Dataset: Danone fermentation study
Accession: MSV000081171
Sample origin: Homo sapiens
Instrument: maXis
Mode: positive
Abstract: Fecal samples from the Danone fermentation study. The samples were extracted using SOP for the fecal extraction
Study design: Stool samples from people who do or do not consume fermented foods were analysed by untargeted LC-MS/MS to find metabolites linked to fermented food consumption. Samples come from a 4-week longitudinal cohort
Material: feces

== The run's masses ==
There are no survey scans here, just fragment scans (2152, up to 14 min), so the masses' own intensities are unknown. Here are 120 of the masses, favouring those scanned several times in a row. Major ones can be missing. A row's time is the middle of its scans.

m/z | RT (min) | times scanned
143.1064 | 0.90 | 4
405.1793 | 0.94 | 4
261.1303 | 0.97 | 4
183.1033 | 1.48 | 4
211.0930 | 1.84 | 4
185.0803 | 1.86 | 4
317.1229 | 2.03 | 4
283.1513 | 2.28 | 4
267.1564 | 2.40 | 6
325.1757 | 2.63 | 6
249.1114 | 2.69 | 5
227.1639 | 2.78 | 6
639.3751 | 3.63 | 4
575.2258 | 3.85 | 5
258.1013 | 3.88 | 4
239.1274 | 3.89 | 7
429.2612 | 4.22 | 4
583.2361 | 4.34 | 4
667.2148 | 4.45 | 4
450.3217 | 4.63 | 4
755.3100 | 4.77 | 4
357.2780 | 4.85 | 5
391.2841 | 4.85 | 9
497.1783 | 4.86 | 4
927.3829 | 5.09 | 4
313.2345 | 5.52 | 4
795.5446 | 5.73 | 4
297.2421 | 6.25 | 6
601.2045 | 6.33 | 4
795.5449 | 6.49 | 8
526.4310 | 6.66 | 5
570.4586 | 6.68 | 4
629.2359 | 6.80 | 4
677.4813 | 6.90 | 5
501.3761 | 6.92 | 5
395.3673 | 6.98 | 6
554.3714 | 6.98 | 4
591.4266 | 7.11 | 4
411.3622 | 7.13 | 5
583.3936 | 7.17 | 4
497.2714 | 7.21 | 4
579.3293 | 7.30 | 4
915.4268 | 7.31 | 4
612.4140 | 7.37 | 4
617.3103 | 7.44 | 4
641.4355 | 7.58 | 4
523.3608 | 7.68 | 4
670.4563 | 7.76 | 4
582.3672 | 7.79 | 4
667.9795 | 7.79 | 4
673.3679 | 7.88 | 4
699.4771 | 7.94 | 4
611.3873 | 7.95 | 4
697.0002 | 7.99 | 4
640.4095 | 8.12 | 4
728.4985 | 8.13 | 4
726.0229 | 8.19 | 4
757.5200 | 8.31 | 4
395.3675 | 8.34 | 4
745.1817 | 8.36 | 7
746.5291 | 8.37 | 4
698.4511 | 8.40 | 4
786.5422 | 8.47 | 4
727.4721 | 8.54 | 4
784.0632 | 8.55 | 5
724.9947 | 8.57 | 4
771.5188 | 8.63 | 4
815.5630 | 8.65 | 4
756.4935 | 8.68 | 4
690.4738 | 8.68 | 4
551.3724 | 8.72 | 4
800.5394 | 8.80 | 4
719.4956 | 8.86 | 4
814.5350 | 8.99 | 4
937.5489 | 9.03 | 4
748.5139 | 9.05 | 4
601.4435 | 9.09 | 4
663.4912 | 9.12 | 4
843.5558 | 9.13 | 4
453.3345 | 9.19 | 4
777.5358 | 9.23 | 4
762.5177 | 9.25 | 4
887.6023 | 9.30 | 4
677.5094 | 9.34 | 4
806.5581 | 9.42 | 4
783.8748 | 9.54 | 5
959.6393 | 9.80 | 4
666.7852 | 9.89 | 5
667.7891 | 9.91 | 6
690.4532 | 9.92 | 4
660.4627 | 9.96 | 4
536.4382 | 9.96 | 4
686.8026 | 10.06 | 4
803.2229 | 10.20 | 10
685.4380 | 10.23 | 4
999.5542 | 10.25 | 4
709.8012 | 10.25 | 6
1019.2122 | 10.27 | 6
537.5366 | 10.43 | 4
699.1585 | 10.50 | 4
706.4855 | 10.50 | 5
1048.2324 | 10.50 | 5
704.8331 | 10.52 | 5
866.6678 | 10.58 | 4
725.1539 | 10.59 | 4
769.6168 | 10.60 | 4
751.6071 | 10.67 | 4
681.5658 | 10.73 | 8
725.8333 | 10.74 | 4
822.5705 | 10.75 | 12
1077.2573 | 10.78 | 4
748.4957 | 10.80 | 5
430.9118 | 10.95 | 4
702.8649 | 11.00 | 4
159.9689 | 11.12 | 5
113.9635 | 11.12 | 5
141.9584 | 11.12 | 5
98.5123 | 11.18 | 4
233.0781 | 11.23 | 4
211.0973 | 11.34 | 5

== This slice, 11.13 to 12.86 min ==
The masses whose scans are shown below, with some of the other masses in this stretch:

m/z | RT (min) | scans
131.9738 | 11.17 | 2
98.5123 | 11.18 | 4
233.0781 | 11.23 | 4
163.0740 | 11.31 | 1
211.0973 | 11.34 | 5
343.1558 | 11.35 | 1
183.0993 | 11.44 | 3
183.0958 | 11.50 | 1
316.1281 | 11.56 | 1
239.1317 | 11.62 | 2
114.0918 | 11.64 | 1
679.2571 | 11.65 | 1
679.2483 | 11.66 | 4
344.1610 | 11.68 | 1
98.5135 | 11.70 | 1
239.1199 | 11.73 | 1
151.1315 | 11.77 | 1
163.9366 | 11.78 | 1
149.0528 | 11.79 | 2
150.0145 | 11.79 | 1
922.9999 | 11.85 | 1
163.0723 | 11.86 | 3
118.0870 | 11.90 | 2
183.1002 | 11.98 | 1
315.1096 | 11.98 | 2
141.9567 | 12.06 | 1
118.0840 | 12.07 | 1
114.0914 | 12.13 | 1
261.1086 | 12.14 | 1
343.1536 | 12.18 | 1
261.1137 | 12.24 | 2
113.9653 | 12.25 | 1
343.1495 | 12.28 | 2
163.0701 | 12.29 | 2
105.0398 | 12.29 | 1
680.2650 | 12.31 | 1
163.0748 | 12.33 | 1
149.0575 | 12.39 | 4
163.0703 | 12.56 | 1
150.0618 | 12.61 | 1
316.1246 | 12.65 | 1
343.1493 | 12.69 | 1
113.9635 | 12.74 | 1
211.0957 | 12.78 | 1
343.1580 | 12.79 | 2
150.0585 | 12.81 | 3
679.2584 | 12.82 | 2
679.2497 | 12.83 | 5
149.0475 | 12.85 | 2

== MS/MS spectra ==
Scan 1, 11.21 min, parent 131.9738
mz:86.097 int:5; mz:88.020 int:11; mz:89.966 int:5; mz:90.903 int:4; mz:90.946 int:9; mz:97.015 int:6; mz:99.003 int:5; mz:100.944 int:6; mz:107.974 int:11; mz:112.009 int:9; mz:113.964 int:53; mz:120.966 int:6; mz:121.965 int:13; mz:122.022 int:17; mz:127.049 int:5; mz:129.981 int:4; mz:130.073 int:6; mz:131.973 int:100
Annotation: Reads as inorganic or metal-containing ion. This scan alone may not settle the call.

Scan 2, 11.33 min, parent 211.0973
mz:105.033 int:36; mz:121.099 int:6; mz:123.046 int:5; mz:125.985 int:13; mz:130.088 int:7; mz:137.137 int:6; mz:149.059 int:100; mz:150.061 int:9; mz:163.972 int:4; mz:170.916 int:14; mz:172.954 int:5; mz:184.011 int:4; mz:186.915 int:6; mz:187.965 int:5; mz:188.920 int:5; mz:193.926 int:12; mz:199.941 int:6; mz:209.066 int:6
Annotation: [M+H]+ of C11H14O4; best candidate, uncertain: 2-(2-Hydroxyethoxy)ethyl benzoate, O=C(OCCOCCO)c1ccccc1. Class: Benzene and substituted derivatives. This scan alone may not settle the call.
Chance of each structure for C11H14O4 [M+H]+: 65% 2-(2-Hydroxyethoxy)ethyl benzoate, O=C(OCCOCCO)c1ccccc1; 35% other
Peak formulas, by exact mass: m/z 105.033 C7H5O+ loss of C4H10O3; m/z 149.059 C9H9O2+ loss of C2H6O2

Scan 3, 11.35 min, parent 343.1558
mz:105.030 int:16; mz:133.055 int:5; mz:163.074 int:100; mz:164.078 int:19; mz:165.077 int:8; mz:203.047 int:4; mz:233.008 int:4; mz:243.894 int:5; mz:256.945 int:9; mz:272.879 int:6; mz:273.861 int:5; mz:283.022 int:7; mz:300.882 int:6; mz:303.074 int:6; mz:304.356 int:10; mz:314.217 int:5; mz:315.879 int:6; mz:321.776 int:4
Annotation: Composition C20H23O5+; not identified further. This scan alone may not settle the call.

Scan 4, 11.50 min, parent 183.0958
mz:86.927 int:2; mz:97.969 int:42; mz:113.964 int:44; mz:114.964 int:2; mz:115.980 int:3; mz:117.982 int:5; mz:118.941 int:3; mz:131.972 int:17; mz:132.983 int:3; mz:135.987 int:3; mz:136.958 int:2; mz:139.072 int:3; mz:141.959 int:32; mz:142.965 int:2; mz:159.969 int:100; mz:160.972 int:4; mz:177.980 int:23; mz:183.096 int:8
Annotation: Reads as inorganic or metal-containing ion.

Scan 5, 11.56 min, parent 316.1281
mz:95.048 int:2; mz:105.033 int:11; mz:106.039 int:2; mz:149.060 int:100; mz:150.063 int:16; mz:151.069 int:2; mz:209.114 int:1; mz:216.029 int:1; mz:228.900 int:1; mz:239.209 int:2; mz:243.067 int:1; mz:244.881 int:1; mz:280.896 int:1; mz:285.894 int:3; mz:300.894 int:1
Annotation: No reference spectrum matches. Formula candidates: C16H18N3O4+, score 0.27.

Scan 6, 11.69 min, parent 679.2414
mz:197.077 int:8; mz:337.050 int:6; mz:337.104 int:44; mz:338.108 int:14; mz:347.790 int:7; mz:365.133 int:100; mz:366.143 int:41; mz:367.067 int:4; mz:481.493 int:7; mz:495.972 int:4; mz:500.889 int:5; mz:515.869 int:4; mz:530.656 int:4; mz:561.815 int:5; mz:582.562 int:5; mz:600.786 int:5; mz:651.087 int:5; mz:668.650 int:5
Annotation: Ion formula probably C35H35N8O5S+. This scan alone may not settle the call.
Chance of each structure for C35H34N8O5S [M+H]+: 13% [C-]#[N+]C(=Cc1cc2c(s1)-c1ccc(N(C)CCOC(=O)NCc3ccc(COc4nc(N)nc5nc[nH]c45)cc3)cc1C2(C)C)C(=O)OC; 7% COC(=O)C(C#N)=Cc1cc2c(s1)-c1ccc(N(C)CCOC(=O)NCc3ccc(COc4nc(N)nc5nc[nH]c45)cc3)cc1C2(C)C; 80% other

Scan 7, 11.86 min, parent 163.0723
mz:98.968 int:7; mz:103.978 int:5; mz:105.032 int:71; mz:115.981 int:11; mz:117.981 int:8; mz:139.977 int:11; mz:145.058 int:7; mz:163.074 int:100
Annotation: Ion formula probably C8H12NaO2+. This scan alone may not settle the call.

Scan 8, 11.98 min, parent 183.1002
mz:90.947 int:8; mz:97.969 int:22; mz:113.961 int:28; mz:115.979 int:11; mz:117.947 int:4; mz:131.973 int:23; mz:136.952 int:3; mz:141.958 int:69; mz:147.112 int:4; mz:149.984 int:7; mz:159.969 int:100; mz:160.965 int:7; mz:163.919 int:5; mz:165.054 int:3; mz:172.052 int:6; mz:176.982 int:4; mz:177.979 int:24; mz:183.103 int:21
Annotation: Reads as inorganic or metal-containing ion.

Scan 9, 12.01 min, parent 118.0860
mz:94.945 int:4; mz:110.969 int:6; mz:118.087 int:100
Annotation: Composition C5H12NO2+; not identified further. This scan alone may not settle the call.

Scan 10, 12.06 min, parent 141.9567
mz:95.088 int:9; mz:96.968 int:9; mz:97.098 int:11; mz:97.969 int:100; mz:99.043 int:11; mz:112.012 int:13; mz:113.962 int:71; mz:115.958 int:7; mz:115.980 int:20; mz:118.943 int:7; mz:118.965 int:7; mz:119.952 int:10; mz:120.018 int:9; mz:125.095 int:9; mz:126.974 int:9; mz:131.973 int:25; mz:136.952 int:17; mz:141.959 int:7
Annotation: Reads as inorganic or metal-containing ion.

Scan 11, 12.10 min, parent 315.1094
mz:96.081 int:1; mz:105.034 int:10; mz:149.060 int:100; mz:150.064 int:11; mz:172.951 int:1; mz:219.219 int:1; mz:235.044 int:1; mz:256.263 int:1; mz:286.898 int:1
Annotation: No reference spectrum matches. Formula candidates: C15H15N4O4+, score 0.11.

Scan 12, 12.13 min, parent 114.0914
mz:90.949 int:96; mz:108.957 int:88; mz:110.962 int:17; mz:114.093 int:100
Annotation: Composition C6H12NO+; not identified further.

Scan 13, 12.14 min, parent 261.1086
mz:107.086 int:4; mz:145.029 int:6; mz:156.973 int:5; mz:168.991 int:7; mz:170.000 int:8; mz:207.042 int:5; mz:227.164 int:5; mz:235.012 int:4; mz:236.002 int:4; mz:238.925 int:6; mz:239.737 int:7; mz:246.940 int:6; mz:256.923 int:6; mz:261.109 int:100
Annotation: Ion formula probably C13H18NaO4+. This ion alone may not settle the call.

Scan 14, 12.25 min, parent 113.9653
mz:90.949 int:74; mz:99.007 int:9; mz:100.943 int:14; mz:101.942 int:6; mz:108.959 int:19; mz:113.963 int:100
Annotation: Reads as inorganic or metal-containing ion. This scan alone may not settle the call.

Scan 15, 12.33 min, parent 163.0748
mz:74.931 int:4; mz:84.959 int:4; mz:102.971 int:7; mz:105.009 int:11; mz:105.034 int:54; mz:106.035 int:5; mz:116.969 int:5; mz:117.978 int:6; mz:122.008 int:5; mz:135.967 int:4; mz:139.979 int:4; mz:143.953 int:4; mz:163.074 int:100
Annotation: Composition C10H11O2+; not identified further. This scan alone may not settle the call.
Chance of each structure for C10H10O2 [M+H]+: 43% Allyl benzoate, C=CCOC(=O)c1ccccc1; 16% Benzoylacetone, CC(=O)CC(=O)c1ccccc1; 41% other
Peak formulas, by exact mass: m/z 105.034 C7H5O+ loss of C3H6O; m/z 163.074 C10H11O2+ (precursor)

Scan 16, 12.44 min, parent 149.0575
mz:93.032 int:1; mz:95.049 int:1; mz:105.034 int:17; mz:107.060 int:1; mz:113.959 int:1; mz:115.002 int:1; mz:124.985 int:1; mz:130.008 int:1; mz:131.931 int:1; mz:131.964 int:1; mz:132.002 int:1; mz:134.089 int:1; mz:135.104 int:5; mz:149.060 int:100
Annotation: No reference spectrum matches. No confident formula. Low-mass fragments fit 107.060 C6H7N2+.

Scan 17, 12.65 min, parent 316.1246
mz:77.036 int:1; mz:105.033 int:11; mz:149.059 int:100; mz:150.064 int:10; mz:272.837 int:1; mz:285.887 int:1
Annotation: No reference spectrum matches. No confident formula.

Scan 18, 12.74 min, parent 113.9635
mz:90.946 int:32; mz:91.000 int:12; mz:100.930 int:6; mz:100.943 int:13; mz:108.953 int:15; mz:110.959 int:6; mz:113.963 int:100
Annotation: Reads as iron adduct ion (FeC2H4NO+). This scan alone may not settle the call.

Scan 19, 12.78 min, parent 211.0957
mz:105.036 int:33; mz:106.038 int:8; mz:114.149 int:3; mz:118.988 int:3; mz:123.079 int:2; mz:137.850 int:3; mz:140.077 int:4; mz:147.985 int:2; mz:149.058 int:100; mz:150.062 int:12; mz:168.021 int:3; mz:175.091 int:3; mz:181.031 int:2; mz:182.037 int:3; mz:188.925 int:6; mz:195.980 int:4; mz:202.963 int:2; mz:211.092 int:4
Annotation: Composition C11H15O4+; not identified further. This scan alone may not settle the call. Much of the strong signal is not assigned to this ion.

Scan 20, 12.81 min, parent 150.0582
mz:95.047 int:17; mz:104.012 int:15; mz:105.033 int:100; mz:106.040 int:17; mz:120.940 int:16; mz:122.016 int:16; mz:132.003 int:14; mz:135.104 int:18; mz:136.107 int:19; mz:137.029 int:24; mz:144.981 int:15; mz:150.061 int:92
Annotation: Ion formula probably C5H12NO2S+. The call may need more than this one scan.

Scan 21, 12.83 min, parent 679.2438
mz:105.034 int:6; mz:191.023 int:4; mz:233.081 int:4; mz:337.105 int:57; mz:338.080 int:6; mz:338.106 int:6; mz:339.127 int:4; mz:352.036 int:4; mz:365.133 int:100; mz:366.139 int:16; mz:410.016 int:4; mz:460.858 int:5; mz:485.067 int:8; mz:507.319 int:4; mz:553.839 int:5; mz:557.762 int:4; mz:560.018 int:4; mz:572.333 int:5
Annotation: Ion formula probably C35H35N8O5S+. This scan alone may not settle the call.
Chance of each structure for C35H34N8O5S [M+H]+: 13% [C-]#[N+]C(=Cc1cc2c(s1)-c1ccc(N(C)CCOC(=O)NCc3ccc(COc4nc(N)nc5nc[nH]c45)cc3)cc1C2(C)C)C(=O)OC; 5% COC(=O)C(C#N)=Cc1cc2c(s1)-c1ccc(N(C)CCOC(=O)NCc3ccc(COc4nc(N)nc5nc[nH]c45)cc3)cc1C2(C)C; 82% other
Peak formulas, by exact mass: m/z 105.034 C7H5O+; m/z 191.023 C4H7N4O3S+; m/z 485.067 C23H13N6O5S+ loss of C12H22N2

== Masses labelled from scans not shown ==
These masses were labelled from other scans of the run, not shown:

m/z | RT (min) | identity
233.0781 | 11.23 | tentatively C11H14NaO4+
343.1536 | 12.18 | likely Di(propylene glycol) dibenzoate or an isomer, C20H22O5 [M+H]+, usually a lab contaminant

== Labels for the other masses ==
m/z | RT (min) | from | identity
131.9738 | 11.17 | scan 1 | probably an inorganic or metal-containing ion
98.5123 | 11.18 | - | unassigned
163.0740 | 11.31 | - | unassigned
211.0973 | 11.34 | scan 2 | tentatively 2-(2-Hydroxyethoxy)ethyl benzoate, C11H14O4 [M+H]+, usually a lab contaminant
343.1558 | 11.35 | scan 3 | probably C20H23O5+
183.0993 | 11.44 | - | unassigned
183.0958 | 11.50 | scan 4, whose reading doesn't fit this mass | unassigned
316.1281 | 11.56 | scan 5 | unassigned
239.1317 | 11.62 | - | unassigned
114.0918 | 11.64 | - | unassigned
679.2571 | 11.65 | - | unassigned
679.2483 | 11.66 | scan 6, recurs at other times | tentatively C35H35N8O5S+ (perhaps background, or a peak's tail)
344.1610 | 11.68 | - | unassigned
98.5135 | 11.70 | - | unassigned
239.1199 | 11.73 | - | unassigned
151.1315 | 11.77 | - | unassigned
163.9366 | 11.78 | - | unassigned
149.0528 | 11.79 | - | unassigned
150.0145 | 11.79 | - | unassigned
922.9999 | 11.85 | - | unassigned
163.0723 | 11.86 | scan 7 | tentatively C8H12NaO2+
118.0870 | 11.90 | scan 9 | probably C5H12NO2+
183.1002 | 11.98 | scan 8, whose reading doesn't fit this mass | unassigned
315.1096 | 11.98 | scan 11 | unassigned
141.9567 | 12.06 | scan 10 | probably an inorganic or metal-containing ion
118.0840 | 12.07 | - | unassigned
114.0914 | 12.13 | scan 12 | probably C6H12NO+
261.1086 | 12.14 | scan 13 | tentatively C13H18NaO4+
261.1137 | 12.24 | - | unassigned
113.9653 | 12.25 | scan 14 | probably an inorganic or metal-containing ion
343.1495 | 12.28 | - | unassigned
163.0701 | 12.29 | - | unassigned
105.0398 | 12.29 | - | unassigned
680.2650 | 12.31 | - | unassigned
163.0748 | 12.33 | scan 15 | probably C10H11O2+
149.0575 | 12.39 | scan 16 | unassigned
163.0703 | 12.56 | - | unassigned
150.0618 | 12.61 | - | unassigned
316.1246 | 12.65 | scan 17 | unassigned
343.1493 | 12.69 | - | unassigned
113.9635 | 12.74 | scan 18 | probably an iron adduct ion
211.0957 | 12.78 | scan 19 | probably C11H15O4+ (the spectrum may be mixed)
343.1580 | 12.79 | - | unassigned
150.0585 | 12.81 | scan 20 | tentatively C5H12NO2S+
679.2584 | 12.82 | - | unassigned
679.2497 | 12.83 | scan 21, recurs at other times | tentatively C35H35N8O5S+ (perhaps background, or a peak's tail)
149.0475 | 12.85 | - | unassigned